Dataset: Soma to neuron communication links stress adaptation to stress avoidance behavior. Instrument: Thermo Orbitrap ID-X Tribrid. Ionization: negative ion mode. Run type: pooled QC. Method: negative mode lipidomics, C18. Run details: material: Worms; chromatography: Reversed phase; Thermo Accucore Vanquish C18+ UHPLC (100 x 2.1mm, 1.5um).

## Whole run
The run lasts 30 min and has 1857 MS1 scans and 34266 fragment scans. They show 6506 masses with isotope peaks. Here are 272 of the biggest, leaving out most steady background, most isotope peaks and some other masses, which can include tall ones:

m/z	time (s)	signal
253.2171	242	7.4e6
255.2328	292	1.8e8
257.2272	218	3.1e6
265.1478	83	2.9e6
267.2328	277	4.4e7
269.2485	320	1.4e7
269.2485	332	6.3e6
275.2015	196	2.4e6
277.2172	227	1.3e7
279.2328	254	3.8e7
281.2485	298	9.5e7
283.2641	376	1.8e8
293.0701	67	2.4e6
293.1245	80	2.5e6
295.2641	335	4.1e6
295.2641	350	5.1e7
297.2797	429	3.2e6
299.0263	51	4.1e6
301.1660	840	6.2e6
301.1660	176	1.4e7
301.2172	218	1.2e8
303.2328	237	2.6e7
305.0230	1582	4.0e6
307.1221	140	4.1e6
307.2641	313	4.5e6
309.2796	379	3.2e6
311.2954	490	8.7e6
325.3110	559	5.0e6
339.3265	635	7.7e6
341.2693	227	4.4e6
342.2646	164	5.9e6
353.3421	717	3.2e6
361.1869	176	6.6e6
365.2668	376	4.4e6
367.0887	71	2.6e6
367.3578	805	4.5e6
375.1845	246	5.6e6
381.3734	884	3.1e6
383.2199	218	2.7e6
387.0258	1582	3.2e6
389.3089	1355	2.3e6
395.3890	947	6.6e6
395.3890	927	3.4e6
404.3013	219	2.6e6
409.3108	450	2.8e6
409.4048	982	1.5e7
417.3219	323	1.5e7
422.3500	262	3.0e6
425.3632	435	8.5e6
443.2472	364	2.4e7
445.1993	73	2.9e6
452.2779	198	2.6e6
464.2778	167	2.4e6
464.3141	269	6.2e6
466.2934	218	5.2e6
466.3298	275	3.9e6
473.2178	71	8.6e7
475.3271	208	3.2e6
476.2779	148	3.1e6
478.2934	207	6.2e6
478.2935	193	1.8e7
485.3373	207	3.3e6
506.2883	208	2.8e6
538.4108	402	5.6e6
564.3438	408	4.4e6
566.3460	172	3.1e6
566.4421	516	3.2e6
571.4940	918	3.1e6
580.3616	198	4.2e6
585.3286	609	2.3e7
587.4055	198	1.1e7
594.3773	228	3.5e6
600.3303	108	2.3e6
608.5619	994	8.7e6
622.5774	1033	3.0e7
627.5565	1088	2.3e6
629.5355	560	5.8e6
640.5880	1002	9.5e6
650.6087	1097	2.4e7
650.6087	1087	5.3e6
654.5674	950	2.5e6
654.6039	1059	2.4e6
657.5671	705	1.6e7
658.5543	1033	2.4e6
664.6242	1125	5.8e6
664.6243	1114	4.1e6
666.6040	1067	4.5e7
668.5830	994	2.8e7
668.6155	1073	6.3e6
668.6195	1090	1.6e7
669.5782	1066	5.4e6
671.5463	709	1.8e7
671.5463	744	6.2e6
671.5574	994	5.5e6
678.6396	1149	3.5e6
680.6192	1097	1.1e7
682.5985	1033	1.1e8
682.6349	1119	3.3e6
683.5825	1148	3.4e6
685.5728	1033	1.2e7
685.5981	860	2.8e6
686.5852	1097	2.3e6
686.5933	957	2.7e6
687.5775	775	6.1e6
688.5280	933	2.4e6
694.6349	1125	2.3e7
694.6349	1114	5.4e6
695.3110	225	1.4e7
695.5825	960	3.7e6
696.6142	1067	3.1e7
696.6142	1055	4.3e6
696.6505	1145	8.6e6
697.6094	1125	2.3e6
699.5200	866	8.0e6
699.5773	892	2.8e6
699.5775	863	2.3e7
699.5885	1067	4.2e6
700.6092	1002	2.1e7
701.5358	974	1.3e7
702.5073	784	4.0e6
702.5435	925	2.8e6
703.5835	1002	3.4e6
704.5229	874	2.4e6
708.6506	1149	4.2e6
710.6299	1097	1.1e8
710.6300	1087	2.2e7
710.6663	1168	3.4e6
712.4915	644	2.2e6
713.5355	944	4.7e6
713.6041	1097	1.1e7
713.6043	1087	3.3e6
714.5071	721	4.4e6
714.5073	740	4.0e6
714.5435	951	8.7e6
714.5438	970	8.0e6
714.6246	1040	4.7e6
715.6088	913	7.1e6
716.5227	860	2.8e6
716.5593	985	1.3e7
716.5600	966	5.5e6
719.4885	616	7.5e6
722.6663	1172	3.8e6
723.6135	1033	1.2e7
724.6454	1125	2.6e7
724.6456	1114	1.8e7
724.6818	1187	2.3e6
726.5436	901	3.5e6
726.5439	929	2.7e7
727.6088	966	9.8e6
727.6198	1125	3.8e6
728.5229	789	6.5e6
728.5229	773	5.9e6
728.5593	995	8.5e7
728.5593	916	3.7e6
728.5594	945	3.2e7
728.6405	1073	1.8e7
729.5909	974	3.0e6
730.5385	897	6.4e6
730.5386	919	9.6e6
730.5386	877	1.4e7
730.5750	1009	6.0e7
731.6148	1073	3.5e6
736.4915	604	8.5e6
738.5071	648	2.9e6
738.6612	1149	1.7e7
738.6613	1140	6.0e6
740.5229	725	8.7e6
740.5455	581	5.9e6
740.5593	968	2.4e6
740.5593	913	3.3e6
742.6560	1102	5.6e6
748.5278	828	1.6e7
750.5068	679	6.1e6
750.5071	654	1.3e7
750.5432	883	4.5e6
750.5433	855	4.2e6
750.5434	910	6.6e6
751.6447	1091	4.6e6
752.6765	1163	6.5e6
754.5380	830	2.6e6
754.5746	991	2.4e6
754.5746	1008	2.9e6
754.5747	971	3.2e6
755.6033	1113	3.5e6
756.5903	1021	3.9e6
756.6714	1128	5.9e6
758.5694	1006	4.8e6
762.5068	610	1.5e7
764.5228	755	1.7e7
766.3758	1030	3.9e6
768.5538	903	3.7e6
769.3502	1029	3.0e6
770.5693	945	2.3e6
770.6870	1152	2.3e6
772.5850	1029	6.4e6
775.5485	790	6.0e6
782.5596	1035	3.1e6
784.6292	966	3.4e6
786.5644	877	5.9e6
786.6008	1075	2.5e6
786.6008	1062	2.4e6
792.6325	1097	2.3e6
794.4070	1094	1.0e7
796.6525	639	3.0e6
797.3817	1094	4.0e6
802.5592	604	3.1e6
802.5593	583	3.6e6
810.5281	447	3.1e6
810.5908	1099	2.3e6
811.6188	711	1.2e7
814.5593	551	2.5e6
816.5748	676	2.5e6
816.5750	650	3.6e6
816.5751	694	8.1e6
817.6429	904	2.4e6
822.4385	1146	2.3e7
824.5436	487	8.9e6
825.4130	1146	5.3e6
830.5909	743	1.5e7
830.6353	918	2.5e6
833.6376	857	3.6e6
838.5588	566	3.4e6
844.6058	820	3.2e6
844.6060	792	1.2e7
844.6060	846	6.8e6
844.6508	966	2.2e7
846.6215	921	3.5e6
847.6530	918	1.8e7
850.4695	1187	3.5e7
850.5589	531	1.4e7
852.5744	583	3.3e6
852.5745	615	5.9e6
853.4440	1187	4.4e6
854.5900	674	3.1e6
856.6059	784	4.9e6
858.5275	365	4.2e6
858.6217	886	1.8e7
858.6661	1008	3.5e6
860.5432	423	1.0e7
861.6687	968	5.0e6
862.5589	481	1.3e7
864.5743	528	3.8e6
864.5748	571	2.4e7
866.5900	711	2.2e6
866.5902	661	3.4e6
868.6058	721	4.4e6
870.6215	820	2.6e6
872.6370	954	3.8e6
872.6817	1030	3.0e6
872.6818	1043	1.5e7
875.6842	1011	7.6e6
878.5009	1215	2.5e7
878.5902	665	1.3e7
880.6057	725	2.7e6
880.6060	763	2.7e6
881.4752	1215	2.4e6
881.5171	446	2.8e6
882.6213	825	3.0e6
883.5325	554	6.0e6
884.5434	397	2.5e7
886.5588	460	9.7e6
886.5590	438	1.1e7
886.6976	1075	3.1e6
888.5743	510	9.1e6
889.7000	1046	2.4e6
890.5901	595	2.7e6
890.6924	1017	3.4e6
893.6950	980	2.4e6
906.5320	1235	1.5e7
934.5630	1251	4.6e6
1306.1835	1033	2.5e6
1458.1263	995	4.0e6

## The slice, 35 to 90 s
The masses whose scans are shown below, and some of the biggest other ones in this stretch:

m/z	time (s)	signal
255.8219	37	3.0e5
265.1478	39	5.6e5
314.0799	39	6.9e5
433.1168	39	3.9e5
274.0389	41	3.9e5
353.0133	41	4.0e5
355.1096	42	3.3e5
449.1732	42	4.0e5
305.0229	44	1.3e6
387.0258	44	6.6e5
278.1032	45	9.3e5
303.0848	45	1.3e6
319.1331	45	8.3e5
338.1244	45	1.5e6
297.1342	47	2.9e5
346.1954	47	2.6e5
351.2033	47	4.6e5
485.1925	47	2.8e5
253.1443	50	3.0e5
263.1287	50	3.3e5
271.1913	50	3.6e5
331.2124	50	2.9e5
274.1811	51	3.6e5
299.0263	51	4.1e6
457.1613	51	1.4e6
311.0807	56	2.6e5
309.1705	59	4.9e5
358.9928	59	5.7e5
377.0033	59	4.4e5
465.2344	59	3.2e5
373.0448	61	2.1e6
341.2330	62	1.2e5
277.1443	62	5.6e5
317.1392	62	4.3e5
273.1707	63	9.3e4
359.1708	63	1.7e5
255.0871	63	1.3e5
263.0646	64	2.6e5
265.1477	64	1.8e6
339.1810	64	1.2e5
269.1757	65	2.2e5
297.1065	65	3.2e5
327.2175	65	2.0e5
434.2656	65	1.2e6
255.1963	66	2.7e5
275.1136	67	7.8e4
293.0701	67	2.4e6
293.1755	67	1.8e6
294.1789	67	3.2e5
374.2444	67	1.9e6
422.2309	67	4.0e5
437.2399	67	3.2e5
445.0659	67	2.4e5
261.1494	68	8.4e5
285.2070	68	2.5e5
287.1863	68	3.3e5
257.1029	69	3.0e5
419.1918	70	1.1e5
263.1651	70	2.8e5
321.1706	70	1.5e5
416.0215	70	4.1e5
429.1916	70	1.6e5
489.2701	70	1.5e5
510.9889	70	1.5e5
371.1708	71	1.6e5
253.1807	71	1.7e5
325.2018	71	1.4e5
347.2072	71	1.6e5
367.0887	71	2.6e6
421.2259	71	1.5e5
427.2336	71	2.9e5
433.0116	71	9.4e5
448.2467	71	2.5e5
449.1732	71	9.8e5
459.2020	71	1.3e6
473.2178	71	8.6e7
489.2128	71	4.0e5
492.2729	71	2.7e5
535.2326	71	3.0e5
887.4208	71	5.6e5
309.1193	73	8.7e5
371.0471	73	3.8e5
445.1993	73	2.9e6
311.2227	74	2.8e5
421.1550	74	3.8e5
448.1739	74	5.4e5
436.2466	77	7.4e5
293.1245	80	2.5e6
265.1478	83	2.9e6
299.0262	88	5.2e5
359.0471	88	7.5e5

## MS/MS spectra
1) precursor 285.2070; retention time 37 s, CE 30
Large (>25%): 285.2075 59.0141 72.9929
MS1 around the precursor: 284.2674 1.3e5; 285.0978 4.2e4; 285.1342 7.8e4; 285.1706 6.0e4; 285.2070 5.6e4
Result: The ion is C16H29O4-. A better scan would help confirm this. The spectrum may be mixed.
Peaks: m/z 285.2075 C16H29O4- (precursor) | m/z 72.9929 C2HO3- | m/z 59.0141 C2H3O2-

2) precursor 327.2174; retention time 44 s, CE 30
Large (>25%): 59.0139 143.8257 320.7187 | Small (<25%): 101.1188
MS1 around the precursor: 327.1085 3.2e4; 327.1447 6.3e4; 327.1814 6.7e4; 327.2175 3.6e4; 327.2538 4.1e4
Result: Ion formula probably C18H31O5-. The spectrum may be mixed.
Peaks: m/z 59.0139 C2H3O2-

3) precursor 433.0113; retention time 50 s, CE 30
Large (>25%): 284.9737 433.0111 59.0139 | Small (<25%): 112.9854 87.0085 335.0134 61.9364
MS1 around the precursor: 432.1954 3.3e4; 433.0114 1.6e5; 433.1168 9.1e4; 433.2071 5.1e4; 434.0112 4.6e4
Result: No confident formula. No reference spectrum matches. The spectrum may be mixed.

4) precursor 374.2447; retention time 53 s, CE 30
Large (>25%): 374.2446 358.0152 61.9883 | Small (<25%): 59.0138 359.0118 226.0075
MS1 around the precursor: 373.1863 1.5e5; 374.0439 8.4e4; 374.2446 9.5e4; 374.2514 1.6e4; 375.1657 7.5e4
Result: Likely magnesium adduct ion: MgC17H38N2O3S-. The spectrum may be mixed.

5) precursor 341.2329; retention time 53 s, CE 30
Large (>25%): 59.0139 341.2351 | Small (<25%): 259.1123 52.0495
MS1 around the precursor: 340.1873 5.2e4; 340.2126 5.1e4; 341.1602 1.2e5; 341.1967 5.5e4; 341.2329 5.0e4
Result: The ion is C19H33O5-.
Peaks: m/z 341.2351 C19H33O5- (precursor) | m/z 59.0139 C2H3O2-

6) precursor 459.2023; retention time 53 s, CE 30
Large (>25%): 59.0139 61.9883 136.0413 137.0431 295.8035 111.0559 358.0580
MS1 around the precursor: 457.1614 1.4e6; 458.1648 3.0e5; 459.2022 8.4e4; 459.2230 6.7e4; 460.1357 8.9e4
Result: Ion formula probably C25H31O8-. A better scan would help confirm this. Some main peaks are unassigned, so the spectrum may be mixed. The spectrum may be mixed.

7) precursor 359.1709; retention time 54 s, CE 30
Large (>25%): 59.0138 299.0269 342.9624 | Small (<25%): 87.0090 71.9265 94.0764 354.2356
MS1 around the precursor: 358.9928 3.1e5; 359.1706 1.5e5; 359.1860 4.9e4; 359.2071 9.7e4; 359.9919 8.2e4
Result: The ion is C17H27O8-. A better scan would help confirm this. The spectrum may be mixed.
Peaks: m/z 87.0090 C3H3O3- | m/z 59.0138 C2H3O2-

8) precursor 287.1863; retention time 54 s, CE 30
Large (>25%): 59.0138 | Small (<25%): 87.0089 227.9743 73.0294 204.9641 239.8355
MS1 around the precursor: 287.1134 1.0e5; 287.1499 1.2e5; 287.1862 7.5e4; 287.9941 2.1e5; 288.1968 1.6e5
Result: The ion is C15H27O5-. A better scan would help confirm this. The spectrum may be mixed.
Peaks: m/z 87.0089 C3H3O3- | m/z 73.0294 C3H5O2- | m/z 59.0138 C2H3O2-

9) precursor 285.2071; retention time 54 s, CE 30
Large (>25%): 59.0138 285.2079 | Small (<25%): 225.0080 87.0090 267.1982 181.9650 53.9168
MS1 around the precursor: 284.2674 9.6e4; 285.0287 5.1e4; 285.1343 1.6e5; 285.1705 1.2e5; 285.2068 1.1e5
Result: The ion is C16H29O4-.
Peaks: m/z 285.2079 C16H29O4- (precursor) | m/z 87.0090 C3H3O3- | m/z 59.0138 C2H3O2-

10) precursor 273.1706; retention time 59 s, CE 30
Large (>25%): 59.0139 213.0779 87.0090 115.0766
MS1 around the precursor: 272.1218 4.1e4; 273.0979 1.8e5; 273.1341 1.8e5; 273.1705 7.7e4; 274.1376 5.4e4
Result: Likely formula C13H24O3 ([M+HCOO]-, ion C14H25O5-). The spectrum may be mixed.
Peaks: m/z 115.0766 C6H11O2- | m/z 87.0090 C3H3O3- | m/z 59.0139 C2H3O2-

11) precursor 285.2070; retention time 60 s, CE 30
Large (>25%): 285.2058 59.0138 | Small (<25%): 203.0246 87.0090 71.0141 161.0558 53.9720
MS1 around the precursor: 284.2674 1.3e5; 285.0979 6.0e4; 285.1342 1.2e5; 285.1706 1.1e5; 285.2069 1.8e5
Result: Ion formula probably C16H29O4-. The spectrum may be mixed.
Peaks: m/z 285.2058 C16H29O4- (precursor) | m/z 87.0090 C3H3O3- | m/z 71.0141 C3H3O2- | m/z 59.0138 C2H3O2-

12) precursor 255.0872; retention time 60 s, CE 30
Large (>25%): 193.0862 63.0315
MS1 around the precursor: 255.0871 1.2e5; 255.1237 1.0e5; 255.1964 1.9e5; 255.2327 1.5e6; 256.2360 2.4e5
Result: Ion formula probably C12H15O6-. A better scan would help confirm this. The spectrum may be mixed.
Peaks: m/z 193.0862 C11H13O3- loss of CH2O3

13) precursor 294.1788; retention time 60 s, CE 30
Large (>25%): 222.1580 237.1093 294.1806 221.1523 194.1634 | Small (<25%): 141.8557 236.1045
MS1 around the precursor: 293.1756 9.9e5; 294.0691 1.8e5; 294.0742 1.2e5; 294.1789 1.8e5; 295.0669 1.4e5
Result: The ion is C17H25O4-. What was isolated is the M+1 isotope of that ion. The spectrum may be mixed.

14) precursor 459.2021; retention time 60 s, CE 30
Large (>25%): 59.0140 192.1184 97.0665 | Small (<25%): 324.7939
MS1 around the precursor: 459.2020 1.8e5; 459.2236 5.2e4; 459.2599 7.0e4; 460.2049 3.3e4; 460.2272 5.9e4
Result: Ion formula probably C25H31O8-.
Peaks: m/z 97.0665 C6H9O- | m/z 59.0140 C2H3O2-

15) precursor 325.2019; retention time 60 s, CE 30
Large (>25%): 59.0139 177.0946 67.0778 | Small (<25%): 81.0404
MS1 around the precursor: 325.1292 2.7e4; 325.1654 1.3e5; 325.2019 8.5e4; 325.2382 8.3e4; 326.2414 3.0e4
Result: Ion formula probably C18H29O5-. The spectrum may be mixed.
Peaks: m/z 59.0139 C2H3O2-

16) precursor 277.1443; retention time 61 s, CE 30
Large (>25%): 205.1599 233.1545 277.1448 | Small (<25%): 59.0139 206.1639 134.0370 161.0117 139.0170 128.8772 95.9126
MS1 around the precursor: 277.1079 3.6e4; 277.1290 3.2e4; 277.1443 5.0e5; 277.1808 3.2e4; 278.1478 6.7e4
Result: Likely formula C16H22O4 ([M-H]-, ion C16H21O4-).
Peaks: m/z 277.1448 C16H21O4- (precursor) | m/z 233.1545 C15H21O2- loss of CO2 | m/z 205.1599 C14H21O- loss of C2O3 | m/z 59.0139 C2H3O2-
Candidates for C16H22O4 [M-H]-, with the chance of each: CC1(C)CCCC2(C)C3C(=CCC12)C(=O)OC3OC=O, p=12% | Octyl hydrogen phthalate, CCCCCCCCOC(=O)c1ccccc1C(=O)O, p=3% | CC1=C(C(=O)C(=O)O)C(C)(C=O)CC2CC(C)(C)CC12, p=3% | other, p=82%

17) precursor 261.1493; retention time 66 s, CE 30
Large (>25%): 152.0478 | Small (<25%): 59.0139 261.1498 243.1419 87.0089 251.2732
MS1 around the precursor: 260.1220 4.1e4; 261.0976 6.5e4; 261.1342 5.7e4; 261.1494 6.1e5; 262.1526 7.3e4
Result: The ion is C16H21O3-.
Peaks: m/z 261.1498 C16H21O3- (precursor) | m/z 152.0478 C8H8O3-• | m/z 87.0089 C3H3O3- | m/z 59.0139 C2H3O2-

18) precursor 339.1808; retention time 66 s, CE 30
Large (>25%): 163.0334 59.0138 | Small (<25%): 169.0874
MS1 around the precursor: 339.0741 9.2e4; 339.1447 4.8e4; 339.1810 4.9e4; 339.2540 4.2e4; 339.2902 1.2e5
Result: Ion formula probably C18H27O6-. The spectrum may be mixed.

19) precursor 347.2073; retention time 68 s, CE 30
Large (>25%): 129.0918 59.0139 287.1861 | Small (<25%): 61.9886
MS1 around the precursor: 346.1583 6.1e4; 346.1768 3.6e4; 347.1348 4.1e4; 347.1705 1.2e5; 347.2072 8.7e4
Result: The ion is C17H31O7-.
Peaks: m/z 287.1861 C15H27O5- loss of C2H4O2 | m/z 129.0918 C7H13O2- | m/z 59.0139 C2H3O2-

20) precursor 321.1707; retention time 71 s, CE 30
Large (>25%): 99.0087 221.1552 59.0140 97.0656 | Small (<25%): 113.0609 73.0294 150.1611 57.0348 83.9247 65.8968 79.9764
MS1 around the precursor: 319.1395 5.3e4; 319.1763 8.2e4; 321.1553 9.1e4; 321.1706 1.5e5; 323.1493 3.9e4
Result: The ion is C18H25O5-.
Peaks: m/z 221.1552 C14H21O2- | m/z 113.0609 C6H9O2- | m/z 99.0087 C4H3O3- | m/z 97.0656 C6H9O- | m/z 73.0294 C3H5O2- | m/z 59.0140 C2H3O2- | m/z 57.0348 C3H5O-

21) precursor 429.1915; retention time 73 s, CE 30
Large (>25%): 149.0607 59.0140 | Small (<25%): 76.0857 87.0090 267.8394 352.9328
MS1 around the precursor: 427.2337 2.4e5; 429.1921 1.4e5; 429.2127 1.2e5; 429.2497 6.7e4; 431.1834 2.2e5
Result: The ion is C24H29O7-.
Peaks: m/z 149.0607 C9H9O2- | m/z 87.0090 C3H3O3- | m/z 59.0140 C2H3O2-

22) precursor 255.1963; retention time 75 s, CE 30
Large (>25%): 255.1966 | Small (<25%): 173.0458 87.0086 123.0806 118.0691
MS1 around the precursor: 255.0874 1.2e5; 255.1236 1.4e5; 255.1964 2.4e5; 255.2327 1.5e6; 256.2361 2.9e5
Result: Ion formula probably C15H27O3-. The spectrum may be mixed.

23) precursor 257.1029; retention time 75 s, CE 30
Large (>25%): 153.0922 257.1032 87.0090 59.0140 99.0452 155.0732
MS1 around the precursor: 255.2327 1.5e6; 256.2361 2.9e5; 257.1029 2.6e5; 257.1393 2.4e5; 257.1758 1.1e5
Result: Likely formula C12H18O6 ([M-H]-, ion C12H17O6-). The spectrum may be mixed.
Peaks: m/z 257.1032 C12H17O6- (precursor) | m/z 153.0922 C9H13O2- | m/z 99.0452 C5H7O2- | m/z 87.0090 C3H3O3- | m/z 59.0140 C2H3O2-

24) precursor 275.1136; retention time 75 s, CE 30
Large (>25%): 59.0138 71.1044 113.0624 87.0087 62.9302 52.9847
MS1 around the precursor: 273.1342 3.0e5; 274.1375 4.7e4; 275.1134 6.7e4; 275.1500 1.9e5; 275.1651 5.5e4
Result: The ion is C12H19O7-. A better scan would help confirm this. The spectrum may be mixed.

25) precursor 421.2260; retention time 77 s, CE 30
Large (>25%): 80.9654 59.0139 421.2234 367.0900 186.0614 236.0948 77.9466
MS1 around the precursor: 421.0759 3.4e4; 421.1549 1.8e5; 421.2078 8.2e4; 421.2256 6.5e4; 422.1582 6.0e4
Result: [M-H]- of C20H38O7S; best candidate, uncertain: Docusate, CCCCC(CC)COC(=O)CC(C(=O)OCC(CC)CCCC)S(=O)(=O)O. The spectrum may be mixed.
Peaks: m/z 421.2234 C20H37O7S- (precursor) | m/z 80.9654 HO3S- | m/z 59.0139 C2H3O2-
Candidates for C20H38O7S [M-H]-, with the chance of each: Docusate, CCCCC(CC)COC(=O)CC(C(=O)OCC(CC)CCCC)S(=O)(=O)O, p=56% | other, p=44%

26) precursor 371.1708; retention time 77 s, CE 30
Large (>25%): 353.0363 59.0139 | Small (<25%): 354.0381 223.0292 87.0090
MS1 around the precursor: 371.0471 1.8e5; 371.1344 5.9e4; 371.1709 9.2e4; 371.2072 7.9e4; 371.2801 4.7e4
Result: Ion formula probably C18H27O8-. A better scan would help confirm this. Some main peaks are unassigned, so the spectrum may be mixed. The spectrum may be mixed.

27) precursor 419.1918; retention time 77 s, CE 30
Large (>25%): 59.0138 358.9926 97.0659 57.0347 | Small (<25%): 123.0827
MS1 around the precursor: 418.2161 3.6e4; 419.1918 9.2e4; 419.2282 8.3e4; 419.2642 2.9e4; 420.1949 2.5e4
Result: The ion is C19H31O10-. A better scan would help confirm this. The spectrum may be mixed.
Peaks: m/z 97.0659 C6H9O- | m/z 59.0138 C2H3O2- | m/z 57.0347 C3H5O-

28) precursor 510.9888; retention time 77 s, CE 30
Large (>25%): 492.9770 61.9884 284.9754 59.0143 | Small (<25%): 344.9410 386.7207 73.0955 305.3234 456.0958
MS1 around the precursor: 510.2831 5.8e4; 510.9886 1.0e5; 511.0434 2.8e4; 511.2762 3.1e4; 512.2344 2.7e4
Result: Reads as inorganic or metal-containing ion. The spectrum may be mixed.

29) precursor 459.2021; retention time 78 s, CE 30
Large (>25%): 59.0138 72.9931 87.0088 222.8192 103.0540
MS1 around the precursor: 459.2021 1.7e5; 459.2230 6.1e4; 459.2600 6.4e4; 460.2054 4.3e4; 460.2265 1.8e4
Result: Ion formula probably C25H31O8-.
Peaks: m/z 87.0088 C3H3O3- | m/z 72.9931 C2HO3- | m/z 59.0138 C2H3O2-

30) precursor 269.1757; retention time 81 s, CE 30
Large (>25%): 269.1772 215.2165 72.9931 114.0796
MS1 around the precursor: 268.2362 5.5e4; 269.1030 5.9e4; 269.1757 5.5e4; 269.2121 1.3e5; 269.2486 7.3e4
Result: Ion formula probably C15H25O4-. The spectrum may be mixed.

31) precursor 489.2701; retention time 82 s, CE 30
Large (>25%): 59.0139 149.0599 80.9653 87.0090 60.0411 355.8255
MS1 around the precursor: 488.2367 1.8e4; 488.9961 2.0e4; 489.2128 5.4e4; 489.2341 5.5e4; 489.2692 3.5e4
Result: Ion formula probably C24H41O10-. Another ion of the same compound would help confirm this. The spectrum may be mixed.
Peaks: m/z 149.0599 C9H9O2- | m/z 87.0090 C3H3O3- | m/z 59.0139 C2H3O2-

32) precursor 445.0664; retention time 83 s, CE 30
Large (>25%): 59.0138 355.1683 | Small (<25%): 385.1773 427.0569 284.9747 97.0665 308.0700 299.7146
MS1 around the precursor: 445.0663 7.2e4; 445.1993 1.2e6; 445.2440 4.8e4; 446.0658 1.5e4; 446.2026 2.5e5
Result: No confident formula. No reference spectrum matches. The spectrum may be mixed.

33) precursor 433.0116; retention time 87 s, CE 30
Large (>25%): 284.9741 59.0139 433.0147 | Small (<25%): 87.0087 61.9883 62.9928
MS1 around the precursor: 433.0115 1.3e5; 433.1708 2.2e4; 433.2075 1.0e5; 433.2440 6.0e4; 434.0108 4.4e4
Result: No confident formula. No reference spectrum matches. The spectrum may be mixed.

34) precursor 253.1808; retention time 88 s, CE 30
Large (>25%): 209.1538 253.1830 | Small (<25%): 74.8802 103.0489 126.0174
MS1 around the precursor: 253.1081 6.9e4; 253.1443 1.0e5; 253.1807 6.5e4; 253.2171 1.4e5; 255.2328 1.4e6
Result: Likely formula C15H26O3 ([M-H]-, ion C15H25O3-). The spectrum may be mixed.
Peaks: m/z 253.1830 C15H25O3- (precursor) | m/z 209.1538 C13H21O2- loss of C2H4O
Candidates for C15H26O3 [M-H]-, with the chance of each: Gloeosteretriol, CC1C(O)CC2(O)CC3(O)CC(C)(C)CC3C12C, p=18% | other, p=82%

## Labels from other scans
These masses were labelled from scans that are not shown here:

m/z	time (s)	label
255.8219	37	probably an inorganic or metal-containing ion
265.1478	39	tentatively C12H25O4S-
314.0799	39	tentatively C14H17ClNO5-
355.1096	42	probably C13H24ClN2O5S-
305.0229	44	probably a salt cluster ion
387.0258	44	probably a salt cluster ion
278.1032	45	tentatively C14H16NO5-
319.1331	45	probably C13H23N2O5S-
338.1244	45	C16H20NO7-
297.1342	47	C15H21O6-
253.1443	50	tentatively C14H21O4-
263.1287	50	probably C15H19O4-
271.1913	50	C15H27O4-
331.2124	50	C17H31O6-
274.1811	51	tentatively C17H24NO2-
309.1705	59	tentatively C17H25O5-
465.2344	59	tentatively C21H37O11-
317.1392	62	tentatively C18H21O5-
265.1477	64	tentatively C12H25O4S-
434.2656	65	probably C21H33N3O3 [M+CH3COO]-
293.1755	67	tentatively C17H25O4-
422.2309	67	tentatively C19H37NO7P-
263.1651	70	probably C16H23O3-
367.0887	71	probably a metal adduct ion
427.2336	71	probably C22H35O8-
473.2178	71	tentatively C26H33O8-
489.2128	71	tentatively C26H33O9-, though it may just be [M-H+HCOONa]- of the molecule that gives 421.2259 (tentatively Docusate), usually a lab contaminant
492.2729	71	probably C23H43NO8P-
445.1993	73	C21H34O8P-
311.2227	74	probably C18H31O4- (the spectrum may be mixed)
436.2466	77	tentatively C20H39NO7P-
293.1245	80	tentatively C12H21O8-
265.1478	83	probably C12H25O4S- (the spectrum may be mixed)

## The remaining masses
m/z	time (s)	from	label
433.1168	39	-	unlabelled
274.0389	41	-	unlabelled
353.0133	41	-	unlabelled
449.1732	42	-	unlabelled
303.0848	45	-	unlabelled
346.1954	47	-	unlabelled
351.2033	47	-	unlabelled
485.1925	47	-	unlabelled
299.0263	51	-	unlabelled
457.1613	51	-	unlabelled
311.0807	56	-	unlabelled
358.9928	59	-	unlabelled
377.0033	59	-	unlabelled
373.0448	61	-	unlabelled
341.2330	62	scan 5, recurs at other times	C19H33O5- (perhaps background, or a peak's tail)
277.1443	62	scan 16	probably C16H22O4 [M-H]-
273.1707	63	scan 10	probably C13H24O3 [M+HCOO]- (the spectrum may be mixed)
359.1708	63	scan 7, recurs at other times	probably C17H27O8- (the spectrum may be mixed) (perhaps background, or a peak's tail)
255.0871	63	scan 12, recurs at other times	tentatively C12H15O6- (the spectrum may be mixed) (perhaps background, or a peak's tail)
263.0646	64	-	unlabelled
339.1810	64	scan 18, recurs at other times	tentatively C18H27O6- (the spectrum may be mixed) (perhaps background, or a peak's tail)
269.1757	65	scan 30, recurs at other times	tentatively C15H25O4- (the spectrum may be mixed) (perhaps background, or a peak's tail)
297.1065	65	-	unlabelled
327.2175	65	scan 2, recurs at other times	tentatively C18H31O5- (the spectrum may be mixed) (perhaps background, or a peak's tail)
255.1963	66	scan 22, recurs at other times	tentatively C15H27O3- (the spectrum may be mixed) (perhaps background, or a peak's tail)
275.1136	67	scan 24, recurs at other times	probably C12H19O7- (the spectrum may be mixed) (perhaps background, or a peak's tail)
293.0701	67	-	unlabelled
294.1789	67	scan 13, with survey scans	probably an isotope peak of 293.1755
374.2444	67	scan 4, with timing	probably [M-H]- of the molecule that gives 434.2656 (C21H33N3O3)
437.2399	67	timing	probably [M+NO3]- of the molecule that gives 434.2656 (C21H33N3O3)
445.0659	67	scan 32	unlabelled
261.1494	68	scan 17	C16H21O3-
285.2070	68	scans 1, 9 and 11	probably C16H29O4- (the spectrum may be mixed)
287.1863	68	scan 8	probably C15H27O5- (the spectrum may be mixed)
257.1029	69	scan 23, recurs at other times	probably C12H18O6 [M-H]- (the spectrum may be mixed) (perhaps background, or a peak's tail)
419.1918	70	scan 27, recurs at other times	probably C19H31O10- (the spectrum may be mixed) (perhaps background, or a peak's tail)
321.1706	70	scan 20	C18H25O5-
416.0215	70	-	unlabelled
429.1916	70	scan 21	C24H29O7-
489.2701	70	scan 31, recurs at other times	tentatively C24H41O10- (the spectrum may be mixed) (perhaps background, or a peak's tail)
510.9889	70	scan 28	probably an inorganic or metal-containing ion
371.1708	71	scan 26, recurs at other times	tentatively C18H27O8- (the spectrum may be mixed) (perhaps background, or a peak's tail)
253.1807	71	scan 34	probably C15H26O3 [M-H]- (the spectrum may be mixed)
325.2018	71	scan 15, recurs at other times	tentatively C18H29O5- (the spectrum may be mixed) (perhaps background, or a peak's tail)
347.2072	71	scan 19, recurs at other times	C17H31O7- (perhaps background, or a peak's tail)
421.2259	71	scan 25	tentatively Docusate, C20H38O7S [M-H]- (the spectrum may be mixed), usually a lab contaminant
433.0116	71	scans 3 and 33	unlabelled
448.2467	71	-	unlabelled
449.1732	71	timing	probably [M+Cl]- of the molecule that gives 473.2178 (tentatively C24H30O6)
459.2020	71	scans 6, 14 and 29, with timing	probably [M+HCOO]- of the molecule that gives 473.2178 (tentatively C24H30O6)
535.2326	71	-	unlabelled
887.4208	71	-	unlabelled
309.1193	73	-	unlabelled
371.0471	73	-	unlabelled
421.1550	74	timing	probably [M+Cl]- of the molecule that gives 445.1993 (C19H31O6P)
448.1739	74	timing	probably [M+NO3]- of the molecule that gives 445.1993 (C19H31O6P)
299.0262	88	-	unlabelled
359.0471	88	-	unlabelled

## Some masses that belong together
- At 65 s, 3 masses probably come from one molecule, C21H33N3O3: 434.2656 [M+CH3COO]-, 374.2444 [M-H]- and 437.2399 [M+NO3]-.
- At 71 s, 3 masses probably come from one molecule, C24H30O6: 473.2178 [M+CH3COO]-, 459.2020 [M+HCOO]- and 449.1732 [M+Cl]-.
- At 73 s, 3 masses probably come from one molecule, C19H31O6P: 445.1993 [M+CH3COO]-, 421.1550 [M+Cl]- and 448.1739 [M+NO3]-.